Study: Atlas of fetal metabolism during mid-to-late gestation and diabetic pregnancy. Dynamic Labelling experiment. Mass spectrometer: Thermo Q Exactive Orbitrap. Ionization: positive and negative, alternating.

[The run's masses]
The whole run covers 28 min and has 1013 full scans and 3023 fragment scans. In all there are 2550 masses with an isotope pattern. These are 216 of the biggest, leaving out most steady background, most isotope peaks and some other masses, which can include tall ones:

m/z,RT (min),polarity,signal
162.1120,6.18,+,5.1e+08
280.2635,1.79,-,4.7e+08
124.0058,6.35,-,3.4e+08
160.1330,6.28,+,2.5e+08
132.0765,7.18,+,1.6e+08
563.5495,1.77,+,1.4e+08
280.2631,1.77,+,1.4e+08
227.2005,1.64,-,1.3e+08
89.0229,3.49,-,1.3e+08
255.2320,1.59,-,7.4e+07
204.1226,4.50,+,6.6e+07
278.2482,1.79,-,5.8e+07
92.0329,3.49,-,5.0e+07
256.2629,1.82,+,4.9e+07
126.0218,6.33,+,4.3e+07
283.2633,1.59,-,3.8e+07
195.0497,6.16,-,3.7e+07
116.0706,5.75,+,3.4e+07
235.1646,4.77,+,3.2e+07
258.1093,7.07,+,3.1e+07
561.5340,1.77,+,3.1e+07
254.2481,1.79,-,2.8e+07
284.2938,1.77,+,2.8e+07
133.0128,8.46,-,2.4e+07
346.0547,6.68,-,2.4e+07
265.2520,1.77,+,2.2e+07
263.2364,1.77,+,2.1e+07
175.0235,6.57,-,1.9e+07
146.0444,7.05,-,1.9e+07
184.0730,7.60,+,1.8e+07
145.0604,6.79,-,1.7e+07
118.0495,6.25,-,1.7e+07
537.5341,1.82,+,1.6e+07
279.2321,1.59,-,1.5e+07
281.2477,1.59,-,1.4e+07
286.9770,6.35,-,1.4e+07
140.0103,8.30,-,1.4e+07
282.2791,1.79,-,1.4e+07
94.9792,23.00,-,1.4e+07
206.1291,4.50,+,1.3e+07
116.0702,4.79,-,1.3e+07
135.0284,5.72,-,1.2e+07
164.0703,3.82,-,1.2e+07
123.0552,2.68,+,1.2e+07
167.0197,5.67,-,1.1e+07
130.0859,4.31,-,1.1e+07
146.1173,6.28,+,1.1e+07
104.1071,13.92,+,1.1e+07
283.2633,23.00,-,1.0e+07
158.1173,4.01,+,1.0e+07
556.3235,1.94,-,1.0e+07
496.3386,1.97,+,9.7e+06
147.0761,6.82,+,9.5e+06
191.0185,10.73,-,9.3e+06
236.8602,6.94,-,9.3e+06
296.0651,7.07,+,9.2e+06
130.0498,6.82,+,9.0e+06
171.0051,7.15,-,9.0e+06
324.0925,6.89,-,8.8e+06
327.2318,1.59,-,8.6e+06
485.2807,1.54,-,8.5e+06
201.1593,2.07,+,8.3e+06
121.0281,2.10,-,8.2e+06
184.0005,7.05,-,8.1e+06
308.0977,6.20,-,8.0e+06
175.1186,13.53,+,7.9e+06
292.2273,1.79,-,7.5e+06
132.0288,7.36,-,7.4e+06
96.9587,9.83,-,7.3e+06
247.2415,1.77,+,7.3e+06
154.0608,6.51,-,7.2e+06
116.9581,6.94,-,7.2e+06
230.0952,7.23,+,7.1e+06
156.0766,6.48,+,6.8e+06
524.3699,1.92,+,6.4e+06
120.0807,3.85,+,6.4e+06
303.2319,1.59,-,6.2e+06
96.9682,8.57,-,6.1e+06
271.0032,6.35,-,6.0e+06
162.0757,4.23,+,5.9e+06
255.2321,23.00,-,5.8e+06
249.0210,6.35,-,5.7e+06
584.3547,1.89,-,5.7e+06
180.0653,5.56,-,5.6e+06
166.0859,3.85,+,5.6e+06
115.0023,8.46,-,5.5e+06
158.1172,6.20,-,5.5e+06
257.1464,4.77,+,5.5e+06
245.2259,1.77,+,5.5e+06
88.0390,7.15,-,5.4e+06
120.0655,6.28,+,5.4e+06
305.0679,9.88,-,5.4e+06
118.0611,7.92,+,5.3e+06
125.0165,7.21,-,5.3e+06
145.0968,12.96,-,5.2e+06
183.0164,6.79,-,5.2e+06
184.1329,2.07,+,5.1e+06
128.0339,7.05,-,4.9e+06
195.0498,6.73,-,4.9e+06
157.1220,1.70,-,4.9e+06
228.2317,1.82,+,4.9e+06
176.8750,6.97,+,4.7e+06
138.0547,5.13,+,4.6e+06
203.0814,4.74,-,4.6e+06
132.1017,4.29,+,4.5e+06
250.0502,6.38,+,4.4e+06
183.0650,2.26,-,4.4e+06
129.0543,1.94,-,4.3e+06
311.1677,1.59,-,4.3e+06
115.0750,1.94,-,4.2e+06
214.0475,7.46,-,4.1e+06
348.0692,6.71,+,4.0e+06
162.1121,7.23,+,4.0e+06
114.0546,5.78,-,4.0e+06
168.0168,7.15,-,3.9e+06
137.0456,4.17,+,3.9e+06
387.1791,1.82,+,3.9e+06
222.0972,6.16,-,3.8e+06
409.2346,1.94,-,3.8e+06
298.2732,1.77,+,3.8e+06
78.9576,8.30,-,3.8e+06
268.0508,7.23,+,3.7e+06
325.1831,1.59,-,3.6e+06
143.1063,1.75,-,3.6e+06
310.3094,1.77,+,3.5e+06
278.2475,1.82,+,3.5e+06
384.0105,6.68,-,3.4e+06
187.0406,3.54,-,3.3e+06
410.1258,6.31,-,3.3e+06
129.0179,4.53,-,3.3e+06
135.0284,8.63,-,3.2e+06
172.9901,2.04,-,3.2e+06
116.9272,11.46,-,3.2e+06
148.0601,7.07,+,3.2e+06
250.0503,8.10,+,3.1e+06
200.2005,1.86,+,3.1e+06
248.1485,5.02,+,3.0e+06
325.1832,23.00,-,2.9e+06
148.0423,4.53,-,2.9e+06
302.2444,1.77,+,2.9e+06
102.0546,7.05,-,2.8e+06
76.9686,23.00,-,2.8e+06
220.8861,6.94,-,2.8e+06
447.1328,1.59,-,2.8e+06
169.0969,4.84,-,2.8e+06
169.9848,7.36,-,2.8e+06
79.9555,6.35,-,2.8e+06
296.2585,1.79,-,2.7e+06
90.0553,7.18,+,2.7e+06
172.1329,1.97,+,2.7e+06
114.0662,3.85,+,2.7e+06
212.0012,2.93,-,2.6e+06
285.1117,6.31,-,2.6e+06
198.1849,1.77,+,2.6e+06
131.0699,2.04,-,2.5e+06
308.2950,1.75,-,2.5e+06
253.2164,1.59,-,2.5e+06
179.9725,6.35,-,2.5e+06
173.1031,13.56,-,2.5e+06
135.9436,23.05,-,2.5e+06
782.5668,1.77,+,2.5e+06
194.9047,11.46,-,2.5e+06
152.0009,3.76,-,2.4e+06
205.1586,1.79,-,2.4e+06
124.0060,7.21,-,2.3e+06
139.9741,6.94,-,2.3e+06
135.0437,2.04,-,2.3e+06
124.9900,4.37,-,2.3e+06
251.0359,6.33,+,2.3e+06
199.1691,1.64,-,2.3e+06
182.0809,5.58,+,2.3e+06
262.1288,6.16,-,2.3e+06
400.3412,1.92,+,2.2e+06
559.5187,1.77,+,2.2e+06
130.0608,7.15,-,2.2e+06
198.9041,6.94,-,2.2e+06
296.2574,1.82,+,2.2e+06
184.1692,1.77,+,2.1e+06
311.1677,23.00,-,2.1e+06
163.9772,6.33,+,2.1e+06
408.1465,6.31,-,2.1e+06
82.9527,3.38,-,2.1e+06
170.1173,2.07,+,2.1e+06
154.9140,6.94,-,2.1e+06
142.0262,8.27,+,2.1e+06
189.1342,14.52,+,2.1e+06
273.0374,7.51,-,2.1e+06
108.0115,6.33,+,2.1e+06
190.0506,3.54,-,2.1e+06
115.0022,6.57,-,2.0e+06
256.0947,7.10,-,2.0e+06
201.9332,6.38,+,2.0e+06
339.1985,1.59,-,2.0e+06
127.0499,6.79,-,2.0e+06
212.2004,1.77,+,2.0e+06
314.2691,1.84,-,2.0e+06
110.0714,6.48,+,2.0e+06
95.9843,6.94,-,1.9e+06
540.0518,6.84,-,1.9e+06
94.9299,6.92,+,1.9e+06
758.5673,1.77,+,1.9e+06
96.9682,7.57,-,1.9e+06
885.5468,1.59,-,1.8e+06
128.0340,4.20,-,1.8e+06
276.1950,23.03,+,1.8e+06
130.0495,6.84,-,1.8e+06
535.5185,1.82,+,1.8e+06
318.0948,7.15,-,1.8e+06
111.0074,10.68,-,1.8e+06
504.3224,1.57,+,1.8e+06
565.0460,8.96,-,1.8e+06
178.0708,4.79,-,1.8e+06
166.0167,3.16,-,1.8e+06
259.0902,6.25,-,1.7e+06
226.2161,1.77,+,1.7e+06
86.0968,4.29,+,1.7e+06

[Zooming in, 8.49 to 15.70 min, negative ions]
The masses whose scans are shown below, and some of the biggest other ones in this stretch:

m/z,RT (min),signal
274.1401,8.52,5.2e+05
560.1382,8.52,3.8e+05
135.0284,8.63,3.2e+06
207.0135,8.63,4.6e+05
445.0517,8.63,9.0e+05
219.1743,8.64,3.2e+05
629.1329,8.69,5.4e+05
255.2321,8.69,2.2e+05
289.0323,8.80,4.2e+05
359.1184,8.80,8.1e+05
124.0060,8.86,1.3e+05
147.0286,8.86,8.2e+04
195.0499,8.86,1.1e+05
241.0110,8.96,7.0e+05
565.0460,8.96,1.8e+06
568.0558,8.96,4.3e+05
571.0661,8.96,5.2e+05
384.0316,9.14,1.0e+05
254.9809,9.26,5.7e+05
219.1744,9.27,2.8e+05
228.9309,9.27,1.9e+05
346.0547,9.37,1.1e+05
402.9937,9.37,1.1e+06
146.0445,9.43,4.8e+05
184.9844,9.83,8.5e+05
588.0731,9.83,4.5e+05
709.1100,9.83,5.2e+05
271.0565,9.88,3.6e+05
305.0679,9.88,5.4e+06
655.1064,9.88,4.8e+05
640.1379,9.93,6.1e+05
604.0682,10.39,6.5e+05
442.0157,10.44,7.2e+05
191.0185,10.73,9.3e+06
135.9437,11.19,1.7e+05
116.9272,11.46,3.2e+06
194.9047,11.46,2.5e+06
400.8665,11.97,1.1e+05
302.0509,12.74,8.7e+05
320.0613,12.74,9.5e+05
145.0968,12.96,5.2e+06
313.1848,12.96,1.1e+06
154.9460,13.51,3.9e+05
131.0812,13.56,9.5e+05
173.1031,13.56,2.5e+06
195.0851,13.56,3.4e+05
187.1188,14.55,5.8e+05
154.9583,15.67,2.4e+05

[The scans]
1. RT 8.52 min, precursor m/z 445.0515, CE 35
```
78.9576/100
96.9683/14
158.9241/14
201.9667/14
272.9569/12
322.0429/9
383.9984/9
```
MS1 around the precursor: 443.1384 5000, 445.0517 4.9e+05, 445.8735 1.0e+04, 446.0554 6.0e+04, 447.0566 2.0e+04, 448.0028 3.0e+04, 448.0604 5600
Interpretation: Likely Cdp-ethanolamine, NCCOP(=O)(O)OP(=O)(O)OCC1OC(n2ccc(N)nc2=O)C(O)C1O (C11H20N4O11P2, [M-H]-).

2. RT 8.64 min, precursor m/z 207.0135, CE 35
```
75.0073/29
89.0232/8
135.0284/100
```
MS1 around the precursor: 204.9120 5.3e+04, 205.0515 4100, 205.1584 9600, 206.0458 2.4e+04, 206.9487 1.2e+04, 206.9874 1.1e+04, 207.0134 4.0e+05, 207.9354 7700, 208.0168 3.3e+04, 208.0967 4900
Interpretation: Ion formula probably C6H7O8-. A better scan would help confirm this.

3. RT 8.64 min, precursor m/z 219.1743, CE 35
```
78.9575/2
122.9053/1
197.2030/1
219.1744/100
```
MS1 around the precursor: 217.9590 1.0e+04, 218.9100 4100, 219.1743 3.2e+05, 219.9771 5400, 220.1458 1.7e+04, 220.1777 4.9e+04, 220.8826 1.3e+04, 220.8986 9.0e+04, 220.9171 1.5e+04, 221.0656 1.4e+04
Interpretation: Ion formula probably C15H23O-.

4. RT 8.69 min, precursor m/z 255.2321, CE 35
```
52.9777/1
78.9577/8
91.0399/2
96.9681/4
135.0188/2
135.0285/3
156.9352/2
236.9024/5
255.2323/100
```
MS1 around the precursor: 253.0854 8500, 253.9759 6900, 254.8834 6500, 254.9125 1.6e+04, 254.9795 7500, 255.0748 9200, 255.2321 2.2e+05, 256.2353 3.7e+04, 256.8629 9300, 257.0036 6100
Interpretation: Likely formula C16H32O2 ([M-H]-, ion C16H31O2-).

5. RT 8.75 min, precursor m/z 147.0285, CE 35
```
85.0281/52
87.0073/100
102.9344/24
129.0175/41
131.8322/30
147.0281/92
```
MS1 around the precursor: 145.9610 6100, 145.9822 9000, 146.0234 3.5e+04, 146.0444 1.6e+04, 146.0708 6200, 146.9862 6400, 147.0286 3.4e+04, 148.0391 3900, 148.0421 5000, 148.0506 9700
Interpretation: Neutral losses: H2O to 129.0175, C2H4O2 to 87.0073.

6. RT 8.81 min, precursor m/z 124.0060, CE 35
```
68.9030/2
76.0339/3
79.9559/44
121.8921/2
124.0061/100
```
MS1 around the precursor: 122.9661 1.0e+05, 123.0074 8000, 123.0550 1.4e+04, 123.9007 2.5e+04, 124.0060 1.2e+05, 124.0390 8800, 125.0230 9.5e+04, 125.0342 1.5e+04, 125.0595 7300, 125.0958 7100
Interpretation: Reads as inorganic or metal-containing ion. A better scan would help confirm this. Estimated probability 0.78.

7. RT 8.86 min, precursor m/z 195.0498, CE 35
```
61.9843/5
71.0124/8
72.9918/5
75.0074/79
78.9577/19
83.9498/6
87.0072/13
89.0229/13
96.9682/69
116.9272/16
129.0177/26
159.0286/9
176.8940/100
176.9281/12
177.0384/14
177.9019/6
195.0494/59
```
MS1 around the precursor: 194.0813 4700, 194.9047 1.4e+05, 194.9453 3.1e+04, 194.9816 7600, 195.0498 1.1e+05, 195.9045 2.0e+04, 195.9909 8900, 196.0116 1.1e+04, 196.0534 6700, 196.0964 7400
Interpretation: Ion formula C6H11O7-; adduct and structure open. The spectrum may be mixed.

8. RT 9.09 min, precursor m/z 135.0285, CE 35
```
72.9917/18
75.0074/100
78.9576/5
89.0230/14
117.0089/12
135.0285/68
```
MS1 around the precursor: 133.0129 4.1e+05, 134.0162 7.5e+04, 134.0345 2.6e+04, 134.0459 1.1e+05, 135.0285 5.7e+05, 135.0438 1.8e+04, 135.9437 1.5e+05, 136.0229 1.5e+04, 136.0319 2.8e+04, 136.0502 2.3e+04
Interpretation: Ion formula C4H7O5-; adduct and structure open.

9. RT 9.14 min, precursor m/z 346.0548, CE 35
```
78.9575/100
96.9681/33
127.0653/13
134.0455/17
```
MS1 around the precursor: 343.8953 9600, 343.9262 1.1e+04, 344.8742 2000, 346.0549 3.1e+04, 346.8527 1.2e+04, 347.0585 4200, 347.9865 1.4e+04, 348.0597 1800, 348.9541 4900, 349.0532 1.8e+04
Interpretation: Ion formula C10H13N5O7P-; adduct and structure open. A better scan would help confirm this. Much of the strong signal is not assigned to this ion.

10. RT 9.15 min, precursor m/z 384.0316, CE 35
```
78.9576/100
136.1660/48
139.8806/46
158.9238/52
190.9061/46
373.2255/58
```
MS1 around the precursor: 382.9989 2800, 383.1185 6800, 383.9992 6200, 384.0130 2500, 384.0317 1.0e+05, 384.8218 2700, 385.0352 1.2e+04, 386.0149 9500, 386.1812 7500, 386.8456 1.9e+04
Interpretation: Reads as inorganic or metal-containing ion. Estimated probability 0.65.

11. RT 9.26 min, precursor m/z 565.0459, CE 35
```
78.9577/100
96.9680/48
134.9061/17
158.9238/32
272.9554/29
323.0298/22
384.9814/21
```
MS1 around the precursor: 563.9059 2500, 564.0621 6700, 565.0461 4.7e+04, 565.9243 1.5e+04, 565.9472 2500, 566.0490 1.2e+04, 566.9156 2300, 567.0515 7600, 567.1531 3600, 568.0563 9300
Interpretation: [M-H]- of C15H24N2O17P2; a weak lead is Uridine diphosphate glucose, O=c1nc(O)ccn1C1OC(COP(=O)(O)OP(=O)(O)OC2OC(CO)C(O)C(O)C2O)C(O)C1O or something close to it.

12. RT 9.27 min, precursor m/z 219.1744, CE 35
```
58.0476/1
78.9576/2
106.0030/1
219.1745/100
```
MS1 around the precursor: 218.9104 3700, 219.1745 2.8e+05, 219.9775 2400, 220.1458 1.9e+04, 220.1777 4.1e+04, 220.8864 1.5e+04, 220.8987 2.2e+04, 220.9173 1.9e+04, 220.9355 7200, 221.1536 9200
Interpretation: Ion formula probably C15H23O-.

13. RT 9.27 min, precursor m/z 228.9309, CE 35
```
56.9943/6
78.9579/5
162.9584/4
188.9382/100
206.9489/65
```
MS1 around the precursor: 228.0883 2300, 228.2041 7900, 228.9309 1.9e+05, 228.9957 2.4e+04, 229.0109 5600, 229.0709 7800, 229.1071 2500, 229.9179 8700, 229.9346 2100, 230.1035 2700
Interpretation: Reads as inorganic or metal-containing ion. Estimated probability 0.80.

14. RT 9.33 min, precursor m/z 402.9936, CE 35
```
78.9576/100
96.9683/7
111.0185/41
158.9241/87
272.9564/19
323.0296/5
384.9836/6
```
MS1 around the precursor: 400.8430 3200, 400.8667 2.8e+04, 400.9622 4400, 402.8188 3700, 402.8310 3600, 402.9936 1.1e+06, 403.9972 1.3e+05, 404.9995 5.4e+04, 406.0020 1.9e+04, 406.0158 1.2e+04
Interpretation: Likely Uridine 5'-diphosphate, O=c1ccn(C2OC(COP(=O)(O)OP(=O)(O)O)C(O)C2O)c(=O)[nH]1 (C9H14N2O12P2, [M-H]-).

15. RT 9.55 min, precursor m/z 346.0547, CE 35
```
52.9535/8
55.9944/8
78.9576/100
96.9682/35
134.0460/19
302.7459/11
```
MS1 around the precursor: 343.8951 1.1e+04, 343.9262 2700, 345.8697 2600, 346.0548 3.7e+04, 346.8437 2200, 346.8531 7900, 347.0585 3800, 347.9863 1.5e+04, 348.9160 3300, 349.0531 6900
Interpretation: Ion formula probably C10H13N5O7P-. A better scan would help confirm this.

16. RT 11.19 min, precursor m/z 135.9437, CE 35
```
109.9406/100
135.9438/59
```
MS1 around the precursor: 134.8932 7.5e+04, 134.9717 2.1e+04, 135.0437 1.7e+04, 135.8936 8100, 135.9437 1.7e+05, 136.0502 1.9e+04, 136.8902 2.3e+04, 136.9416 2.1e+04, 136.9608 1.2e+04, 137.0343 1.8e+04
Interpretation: Reads as inorganic or metal-containing ion. Estimated probability 0.65.

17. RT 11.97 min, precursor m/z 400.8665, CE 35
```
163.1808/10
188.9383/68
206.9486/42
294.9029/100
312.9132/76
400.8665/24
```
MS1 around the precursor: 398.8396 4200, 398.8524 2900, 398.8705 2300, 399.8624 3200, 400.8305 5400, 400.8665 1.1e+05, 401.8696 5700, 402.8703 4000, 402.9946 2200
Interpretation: Reads as inorganic or metal-containing ion. Estimated probability 0.80.

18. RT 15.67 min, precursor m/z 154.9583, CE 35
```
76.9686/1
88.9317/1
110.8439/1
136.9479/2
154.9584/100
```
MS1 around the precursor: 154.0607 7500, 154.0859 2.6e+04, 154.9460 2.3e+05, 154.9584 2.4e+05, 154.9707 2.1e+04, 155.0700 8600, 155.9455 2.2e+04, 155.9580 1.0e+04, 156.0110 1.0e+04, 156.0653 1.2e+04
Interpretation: Reads as inorganic or metal-containing ion. Estimated probability 0.65. The spectrum may be mixed.

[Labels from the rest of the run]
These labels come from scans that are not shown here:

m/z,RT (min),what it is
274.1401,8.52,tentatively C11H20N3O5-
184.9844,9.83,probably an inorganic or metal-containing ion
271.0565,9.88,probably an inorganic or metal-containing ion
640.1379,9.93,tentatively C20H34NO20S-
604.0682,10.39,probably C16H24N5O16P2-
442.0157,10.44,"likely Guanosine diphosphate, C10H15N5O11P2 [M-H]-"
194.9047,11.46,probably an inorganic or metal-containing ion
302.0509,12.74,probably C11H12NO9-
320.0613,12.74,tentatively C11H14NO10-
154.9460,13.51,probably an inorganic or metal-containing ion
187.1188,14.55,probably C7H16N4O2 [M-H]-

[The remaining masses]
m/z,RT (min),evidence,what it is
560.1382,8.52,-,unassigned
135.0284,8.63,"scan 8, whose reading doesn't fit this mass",unassigned
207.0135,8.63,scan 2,tentatively C6H7O8-
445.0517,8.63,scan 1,"likely Cdp-ethanolamine, C11H20N4O11P2 [M-H]-"
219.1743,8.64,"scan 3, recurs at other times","tentatively C15H23O- (perhaps background, or a peak's tail)"
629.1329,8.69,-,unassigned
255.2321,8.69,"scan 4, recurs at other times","probably C16H32O2 [M-H]- (perhaps background, or a peak's tail)"
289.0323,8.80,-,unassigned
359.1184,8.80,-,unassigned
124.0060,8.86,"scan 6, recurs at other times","probably an inorganic or metal-containing ion (perhaps background, or a peak's tail)"
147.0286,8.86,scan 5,unassigned
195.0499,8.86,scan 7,probably C6H11O7- (the spectrum may be mixed)
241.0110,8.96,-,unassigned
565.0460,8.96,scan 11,"tentatively Uridine diphosphate glucose or an isomer, C15H24N2O17P2 [M-H]-"
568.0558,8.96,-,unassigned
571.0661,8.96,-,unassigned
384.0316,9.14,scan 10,probably an inorganic or metal-containing ion
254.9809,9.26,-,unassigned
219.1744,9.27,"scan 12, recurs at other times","tentatively C15H23O- (perhaps background, or a peak's tail)"
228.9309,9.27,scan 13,probably an inorganic or metal-containing ion
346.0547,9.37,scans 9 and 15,probably C10H13N5O7P- (the spectrum may be mixed)
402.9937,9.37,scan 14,"likely Uridine 5'-diphosphate, C9H14N2O12P2 [M-H]-"
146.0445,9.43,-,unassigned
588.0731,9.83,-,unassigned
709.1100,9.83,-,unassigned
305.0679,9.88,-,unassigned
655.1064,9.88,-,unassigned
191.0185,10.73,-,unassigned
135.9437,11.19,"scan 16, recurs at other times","probably an inorganic or metal-containing ion (perhaps background, or a peak's tail)"
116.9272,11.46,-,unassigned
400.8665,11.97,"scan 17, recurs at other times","probably an inorganic or metal-containing ion (perhaps background, or a peak's tail)"
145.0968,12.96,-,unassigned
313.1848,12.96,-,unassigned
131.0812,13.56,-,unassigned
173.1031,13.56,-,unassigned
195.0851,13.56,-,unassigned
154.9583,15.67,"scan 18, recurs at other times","probably an inorganic or metal-containing ion (perhaps background, or a peak's tail)"